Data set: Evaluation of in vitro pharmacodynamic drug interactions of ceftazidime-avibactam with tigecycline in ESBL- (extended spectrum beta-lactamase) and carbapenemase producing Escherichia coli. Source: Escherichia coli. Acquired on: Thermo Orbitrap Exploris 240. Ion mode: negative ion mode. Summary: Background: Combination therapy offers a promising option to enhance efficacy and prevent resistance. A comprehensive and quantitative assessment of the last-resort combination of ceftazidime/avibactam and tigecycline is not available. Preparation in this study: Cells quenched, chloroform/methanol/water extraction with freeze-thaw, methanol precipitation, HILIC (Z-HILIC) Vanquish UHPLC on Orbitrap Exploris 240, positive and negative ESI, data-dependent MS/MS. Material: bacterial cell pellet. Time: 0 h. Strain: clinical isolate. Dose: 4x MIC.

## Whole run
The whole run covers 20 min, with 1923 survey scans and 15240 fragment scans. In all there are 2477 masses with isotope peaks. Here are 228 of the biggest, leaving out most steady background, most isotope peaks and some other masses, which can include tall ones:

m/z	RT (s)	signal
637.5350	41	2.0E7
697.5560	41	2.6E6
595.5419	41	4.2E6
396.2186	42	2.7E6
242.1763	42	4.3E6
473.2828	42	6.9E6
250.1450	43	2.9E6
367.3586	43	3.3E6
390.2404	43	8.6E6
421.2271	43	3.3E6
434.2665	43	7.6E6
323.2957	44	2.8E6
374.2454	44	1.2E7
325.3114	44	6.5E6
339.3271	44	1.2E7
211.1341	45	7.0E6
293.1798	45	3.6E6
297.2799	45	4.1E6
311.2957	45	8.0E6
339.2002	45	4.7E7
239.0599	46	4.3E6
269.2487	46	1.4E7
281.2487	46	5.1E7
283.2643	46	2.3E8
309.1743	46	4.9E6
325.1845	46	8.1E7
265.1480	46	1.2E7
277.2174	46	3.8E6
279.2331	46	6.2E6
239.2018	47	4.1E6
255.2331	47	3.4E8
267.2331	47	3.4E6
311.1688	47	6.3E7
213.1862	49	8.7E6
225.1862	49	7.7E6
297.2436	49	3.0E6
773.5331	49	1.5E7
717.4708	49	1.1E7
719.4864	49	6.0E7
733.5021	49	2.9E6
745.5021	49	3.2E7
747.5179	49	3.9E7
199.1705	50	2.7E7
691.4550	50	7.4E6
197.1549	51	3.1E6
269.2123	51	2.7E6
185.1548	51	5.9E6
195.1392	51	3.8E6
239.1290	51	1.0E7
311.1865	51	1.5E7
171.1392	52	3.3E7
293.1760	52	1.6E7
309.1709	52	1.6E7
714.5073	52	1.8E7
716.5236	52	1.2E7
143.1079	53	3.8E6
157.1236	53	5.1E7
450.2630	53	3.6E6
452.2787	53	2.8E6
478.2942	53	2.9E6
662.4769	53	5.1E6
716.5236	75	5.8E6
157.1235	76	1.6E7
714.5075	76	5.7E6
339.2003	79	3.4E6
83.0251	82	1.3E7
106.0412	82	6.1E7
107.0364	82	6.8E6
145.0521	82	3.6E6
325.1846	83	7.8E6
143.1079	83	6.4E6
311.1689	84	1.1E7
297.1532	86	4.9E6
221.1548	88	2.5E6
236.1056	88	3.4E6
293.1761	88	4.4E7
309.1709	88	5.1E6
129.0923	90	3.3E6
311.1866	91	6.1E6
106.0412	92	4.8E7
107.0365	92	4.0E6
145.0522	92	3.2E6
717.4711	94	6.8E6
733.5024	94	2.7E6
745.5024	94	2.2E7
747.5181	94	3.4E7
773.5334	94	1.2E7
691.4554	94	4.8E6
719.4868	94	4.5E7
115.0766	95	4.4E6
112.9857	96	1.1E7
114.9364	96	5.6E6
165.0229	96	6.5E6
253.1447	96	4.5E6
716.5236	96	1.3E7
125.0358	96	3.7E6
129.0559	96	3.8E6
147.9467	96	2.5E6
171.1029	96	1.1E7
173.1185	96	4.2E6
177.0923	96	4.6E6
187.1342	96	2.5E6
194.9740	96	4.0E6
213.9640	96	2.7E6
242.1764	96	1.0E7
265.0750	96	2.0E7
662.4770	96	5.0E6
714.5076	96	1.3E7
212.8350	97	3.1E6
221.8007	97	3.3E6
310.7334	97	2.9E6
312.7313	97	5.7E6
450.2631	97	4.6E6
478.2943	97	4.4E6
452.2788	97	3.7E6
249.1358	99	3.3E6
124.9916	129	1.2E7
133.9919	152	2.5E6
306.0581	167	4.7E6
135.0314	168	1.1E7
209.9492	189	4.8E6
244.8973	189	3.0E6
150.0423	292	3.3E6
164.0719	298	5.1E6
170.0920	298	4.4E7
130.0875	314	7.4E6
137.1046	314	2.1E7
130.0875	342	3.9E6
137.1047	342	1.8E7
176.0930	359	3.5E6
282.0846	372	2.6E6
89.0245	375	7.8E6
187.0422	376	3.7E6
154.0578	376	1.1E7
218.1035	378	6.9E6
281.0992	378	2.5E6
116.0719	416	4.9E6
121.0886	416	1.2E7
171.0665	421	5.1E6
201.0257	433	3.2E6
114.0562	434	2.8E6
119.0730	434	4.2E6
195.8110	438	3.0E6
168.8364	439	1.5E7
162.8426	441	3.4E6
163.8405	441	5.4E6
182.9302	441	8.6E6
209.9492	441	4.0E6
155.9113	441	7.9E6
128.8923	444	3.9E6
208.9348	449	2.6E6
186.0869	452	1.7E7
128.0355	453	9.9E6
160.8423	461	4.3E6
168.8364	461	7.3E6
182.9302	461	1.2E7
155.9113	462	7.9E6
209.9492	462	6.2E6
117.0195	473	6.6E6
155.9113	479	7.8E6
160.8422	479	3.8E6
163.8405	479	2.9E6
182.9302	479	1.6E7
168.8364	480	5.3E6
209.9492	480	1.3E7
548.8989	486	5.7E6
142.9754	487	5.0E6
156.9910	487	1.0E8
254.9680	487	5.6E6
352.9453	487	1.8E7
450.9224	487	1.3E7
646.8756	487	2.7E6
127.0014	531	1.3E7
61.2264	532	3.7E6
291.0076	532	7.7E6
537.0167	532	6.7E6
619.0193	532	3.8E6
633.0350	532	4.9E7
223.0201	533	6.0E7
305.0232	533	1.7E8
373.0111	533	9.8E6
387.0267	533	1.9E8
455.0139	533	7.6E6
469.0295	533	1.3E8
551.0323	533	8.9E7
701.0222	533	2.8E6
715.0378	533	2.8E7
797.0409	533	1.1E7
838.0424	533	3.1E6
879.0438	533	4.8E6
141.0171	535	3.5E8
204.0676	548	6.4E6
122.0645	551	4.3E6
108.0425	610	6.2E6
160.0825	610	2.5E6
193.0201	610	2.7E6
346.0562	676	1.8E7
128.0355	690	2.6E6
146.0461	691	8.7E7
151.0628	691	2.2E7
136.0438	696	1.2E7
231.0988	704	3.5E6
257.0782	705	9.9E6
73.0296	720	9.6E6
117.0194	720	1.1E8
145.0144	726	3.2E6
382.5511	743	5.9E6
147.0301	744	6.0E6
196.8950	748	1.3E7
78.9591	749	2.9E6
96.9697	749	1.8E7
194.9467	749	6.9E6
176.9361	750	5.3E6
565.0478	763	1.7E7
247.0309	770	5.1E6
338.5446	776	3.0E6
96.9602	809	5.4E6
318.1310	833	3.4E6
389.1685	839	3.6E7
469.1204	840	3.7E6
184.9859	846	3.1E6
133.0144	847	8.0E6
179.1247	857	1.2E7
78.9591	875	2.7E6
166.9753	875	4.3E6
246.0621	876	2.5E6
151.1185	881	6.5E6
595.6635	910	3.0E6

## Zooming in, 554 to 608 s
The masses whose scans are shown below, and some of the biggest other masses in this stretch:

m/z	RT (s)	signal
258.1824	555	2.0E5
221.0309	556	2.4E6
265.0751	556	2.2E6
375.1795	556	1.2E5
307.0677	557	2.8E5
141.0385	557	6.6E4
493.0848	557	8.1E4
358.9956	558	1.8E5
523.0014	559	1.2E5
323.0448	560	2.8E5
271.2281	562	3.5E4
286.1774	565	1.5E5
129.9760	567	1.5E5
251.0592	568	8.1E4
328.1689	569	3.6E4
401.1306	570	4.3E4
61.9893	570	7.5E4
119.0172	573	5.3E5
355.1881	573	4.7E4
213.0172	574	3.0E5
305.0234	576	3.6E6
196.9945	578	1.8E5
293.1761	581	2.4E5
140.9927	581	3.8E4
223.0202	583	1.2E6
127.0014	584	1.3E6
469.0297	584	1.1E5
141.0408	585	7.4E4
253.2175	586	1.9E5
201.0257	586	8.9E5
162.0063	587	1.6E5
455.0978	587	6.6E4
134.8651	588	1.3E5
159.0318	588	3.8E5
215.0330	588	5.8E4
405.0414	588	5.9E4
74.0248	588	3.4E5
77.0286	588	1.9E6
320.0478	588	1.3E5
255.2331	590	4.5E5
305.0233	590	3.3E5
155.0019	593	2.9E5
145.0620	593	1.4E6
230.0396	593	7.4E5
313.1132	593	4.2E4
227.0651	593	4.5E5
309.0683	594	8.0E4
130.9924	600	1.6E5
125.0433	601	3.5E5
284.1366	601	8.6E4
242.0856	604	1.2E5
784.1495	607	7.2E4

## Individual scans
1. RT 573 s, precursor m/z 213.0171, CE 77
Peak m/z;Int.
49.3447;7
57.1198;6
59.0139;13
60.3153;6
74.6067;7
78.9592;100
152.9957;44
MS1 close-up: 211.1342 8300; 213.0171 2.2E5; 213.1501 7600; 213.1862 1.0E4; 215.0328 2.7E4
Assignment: Composition C5H10O7P-; not identified further. Class: Glycerophospholipids.

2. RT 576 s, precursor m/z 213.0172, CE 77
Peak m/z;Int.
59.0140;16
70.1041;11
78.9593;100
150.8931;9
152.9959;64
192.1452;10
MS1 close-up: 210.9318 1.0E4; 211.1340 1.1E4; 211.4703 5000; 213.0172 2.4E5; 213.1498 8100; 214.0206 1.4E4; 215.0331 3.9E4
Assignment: Composition C5H10O7P-; not identified further. Class: Glycerophospholipids.

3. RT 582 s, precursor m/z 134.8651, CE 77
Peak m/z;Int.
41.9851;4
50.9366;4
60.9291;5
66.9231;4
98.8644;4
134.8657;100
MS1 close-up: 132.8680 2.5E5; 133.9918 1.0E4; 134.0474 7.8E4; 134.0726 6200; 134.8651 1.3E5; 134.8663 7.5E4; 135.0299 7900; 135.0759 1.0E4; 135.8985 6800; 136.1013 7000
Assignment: Reads as inorganic or metal-containing ion.

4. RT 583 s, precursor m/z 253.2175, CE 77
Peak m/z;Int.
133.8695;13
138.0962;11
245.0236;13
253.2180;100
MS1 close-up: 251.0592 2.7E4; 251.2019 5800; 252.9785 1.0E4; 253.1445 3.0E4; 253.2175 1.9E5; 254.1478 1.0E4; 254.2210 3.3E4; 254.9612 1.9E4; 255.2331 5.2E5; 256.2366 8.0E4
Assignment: Composition C16H29O2-; not identified further.

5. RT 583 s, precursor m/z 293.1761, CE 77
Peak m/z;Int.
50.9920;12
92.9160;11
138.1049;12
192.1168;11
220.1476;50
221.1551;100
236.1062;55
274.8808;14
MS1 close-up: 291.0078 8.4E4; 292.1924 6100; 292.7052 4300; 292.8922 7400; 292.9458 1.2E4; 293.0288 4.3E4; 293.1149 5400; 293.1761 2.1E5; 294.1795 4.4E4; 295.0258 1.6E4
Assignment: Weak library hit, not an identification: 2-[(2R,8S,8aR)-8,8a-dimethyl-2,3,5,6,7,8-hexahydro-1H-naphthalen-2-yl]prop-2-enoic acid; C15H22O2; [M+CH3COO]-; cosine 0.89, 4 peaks. Ranked ion formulas (unconfirmed): C17H25O4- 0.89. The first would be C15H22O2 as [M+CH3COO]-.

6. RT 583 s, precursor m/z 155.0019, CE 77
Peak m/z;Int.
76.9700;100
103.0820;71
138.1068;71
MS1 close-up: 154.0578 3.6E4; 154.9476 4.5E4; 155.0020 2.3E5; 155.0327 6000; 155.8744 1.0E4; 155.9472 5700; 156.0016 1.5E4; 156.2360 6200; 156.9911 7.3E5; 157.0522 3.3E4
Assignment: Tentative composition C3H7O5S-. A better scan would help confirm this.

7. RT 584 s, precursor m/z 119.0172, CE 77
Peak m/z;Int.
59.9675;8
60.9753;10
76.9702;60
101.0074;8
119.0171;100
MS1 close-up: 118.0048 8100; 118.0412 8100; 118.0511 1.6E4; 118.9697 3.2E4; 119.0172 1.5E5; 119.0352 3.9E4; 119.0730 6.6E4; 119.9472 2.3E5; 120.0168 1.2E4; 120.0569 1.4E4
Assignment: Tentative composition C4H7O2S-. Class: Sulfonyls. The spectrum may be mixed.

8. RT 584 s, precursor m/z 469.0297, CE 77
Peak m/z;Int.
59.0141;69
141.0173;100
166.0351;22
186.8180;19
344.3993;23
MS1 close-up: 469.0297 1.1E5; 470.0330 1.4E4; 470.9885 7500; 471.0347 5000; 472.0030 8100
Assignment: Probably not a sample metabolite as such: salt cluster ion, C12H18O12Na5-. A better scan would help confirm this.

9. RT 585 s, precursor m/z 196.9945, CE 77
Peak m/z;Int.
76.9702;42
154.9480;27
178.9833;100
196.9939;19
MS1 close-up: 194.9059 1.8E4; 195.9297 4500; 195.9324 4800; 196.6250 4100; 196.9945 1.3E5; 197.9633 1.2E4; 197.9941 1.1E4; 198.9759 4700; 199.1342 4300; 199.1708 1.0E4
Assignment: Reads as inorganic or metal-containing ion. A better scan would help confirm this.

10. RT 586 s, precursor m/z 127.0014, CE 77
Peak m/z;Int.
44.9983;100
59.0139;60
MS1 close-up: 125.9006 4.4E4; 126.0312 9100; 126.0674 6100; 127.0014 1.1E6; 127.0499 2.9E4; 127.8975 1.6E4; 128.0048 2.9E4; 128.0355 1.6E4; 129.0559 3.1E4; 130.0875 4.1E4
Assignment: Probably not a sample metabolite as such: salt cluster ion, C3H4O4Na-.

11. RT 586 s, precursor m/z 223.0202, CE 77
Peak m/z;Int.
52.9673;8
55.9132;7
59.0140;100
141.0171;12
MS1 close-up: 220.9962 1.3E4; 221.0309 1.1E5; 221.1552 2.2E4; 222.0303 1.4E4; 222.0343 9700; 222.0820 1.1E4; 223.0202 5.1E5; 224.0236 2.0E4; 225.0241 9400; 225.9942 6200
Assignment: Probably not a sample metabolite as such: salt cluster ion, C6H9O6Na2-.

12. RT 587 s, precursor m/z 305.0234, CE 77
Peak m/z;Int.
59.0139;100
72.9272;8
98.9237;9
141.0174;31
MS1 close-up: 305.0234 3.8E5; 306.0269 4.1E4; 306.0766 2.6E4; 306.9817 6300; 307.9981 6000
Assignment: Probably not a sample metabolite as such: salt cluster ion, C8H12O8Na3-. A better scan would help confirm this.

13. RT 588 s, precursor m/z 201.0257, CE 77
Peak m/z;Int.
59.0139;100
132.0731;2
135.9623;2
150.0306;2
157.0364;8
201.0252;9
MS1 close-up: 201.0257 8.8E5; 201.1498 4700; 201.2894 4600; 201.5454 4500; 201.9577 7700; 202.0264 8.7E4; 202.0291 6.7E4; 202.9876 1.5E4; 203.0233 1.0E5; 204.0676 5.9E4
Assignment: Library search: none. Ranked ion formulas (unconfirmed): C5H13O4S2- 0.13.

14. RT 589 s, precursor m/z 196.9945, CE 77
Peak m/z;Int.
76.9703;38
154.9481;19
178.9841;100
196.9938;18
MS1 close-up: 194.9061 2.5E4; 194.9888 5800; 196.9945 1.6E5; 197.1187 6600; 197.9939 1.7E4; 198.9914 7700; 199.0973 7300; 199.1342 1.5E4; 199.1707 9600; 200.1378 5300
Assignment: Reads as inorganic or metal-containing ion. A better scan would help confirm this.

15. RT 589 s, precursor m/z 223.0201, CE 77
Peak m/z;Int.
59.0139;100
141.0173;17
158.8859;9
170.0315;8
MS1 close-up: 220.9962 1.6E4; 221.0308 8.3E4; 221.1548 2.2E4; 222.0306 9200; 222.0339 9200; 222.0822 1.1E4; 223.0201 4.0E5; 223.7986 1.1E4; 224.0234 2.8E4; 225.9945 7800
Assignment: Probably not a sample metabolite as such: salt cluster ion, C6H9O6Na2-. A better scan would help confirm this.

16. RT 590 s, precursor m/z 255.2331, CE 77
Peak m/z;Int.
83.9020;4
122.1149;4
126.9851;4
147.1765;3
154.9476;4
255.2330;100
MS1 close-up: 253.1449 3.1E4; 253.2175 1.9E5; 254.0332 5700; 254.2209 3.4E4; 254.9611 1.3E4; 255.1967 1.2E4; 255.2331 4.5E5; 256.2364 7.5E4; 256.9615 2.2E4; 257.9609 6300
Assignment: Composition C16H31O2-; not identified further.

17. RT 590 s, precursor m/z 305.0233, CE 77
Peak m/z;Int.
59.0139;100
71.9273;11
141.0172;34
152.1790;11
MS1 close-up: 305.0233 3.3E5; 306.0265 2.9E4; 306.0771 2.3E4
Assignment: Probably not a sample metabolite as such: salt cluster ion, C8H12O8Na3-.

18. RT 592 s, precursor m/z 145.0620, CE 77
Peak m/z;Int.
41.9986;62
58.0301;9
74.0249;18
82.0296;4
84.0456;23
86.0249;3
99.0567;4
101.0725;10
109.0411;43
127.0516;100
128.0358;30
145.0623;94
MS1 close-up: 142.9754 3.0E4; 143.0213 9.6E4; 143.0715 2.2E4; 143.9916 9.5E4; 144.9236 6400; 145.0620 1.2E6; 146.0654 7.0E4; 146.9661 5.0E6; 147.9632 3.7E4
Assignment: Composition C5H9N2O3-; not identified further.

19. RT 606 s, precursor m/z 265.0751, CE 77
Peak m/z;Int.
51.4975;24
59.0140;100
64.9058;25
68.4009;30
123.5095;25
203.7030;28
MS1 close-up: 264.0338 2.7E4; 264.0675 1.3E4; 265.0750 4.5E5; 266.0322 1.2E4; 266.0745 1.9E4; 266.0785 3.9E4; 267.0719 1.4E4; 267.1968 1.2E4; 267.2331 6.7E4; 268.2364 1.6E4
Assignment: Composition C10H17O6S-; not identified further. A better scan would help confirm this. Some main peaks are unassigned, so the spectrum may be mixed.

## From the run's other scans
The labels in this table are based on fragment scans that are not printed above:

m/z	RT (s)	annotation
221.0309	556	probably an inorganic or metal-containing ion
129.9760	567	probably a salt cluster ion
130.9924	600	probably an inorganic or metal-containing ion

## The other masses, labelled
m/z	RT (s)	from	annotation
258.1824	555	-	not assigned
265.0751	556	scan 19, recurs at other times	probably C10H17O6S- (the spectrum may be mixed) (perhaps background, or a peak's tail)
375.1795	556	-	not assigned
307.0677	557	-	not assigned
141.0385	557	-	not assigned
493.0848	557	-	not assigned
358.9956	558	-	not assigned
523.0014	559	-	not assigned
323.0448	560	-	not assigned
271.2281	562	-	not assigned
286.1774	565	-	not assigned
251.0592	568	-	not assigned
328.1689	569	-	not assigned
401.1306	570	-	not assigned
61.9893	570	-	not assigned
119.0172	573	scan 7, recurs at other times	tentatively C4H7O2S- (the spectrum may be mixed) (perhaps background, or a peak's tail)
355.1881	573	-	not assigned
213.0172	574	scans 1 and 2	C5H10O7P-
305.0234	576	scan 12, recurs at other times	probably a salt cluster ion (perhaps background, or a peak's tail)
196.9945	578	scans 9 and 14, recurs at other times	probably an inorganic or metal-containing ion (perhaps background, or a peak's tail)
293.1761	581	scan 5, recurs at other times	not assigned (perhaps background, or a peak's tail)
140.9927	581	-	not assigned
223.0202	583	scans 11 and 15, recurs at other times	probably a salt cluster ion (perhaps background, or a peak's tail)
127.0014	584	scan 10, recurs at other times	probably a salt cluster ion (perhaps background, or a peak's tail)
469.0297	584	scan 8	probably a salt cluster ion
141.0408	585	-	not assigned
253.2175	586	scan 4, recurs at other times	probably C16H29O2- (perhaps background, or a peak's tail)
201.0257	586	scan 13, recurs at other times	not assigned (perhaps background, or a peak's tail)
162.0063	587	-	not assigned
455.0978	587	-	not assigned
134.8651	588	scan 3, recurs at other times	probably an inorganic or metal-containing ion (perhaps background, or a peak's tail)
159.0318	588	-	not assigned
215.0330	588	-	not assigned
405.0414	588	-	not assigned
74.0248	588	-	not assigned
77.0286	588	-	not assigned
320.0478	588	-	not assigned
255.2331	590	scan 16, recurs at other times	probably C16H31O2- (perhaps background, or a peak's tail)
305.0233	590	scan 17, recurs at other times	probably a salt cluster ion (perhaps background, or a peak's tail)
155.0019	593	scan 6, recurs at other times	tentatively C3H7O5S- (perhaps background, or a peak's tail)
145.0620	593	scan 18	C5H9N2O3-, which with 227.0651 and 313.1132 fits [M-H]- of C5H10N2O3
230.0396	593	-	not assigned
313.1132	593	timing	probably [2M+Na-2H]- of the molecule that gives 145.0620 (C5H10N2O3)
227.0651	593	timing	probably [M-H+CH3COONa]- of the molecule that gives 145.0620 (C5H10N2O3)
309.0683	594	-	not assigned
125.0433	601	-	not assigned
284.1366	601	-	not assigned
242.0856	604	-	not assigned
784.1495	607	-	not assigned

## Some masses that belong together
- At 593 s, 3 masses probably come from one molecule, C5H10N2O3: 145.0620 [M-H]-, 227.0651 [M-H+CH3COONa]- and 313.1132 [2M+Na-2H]-.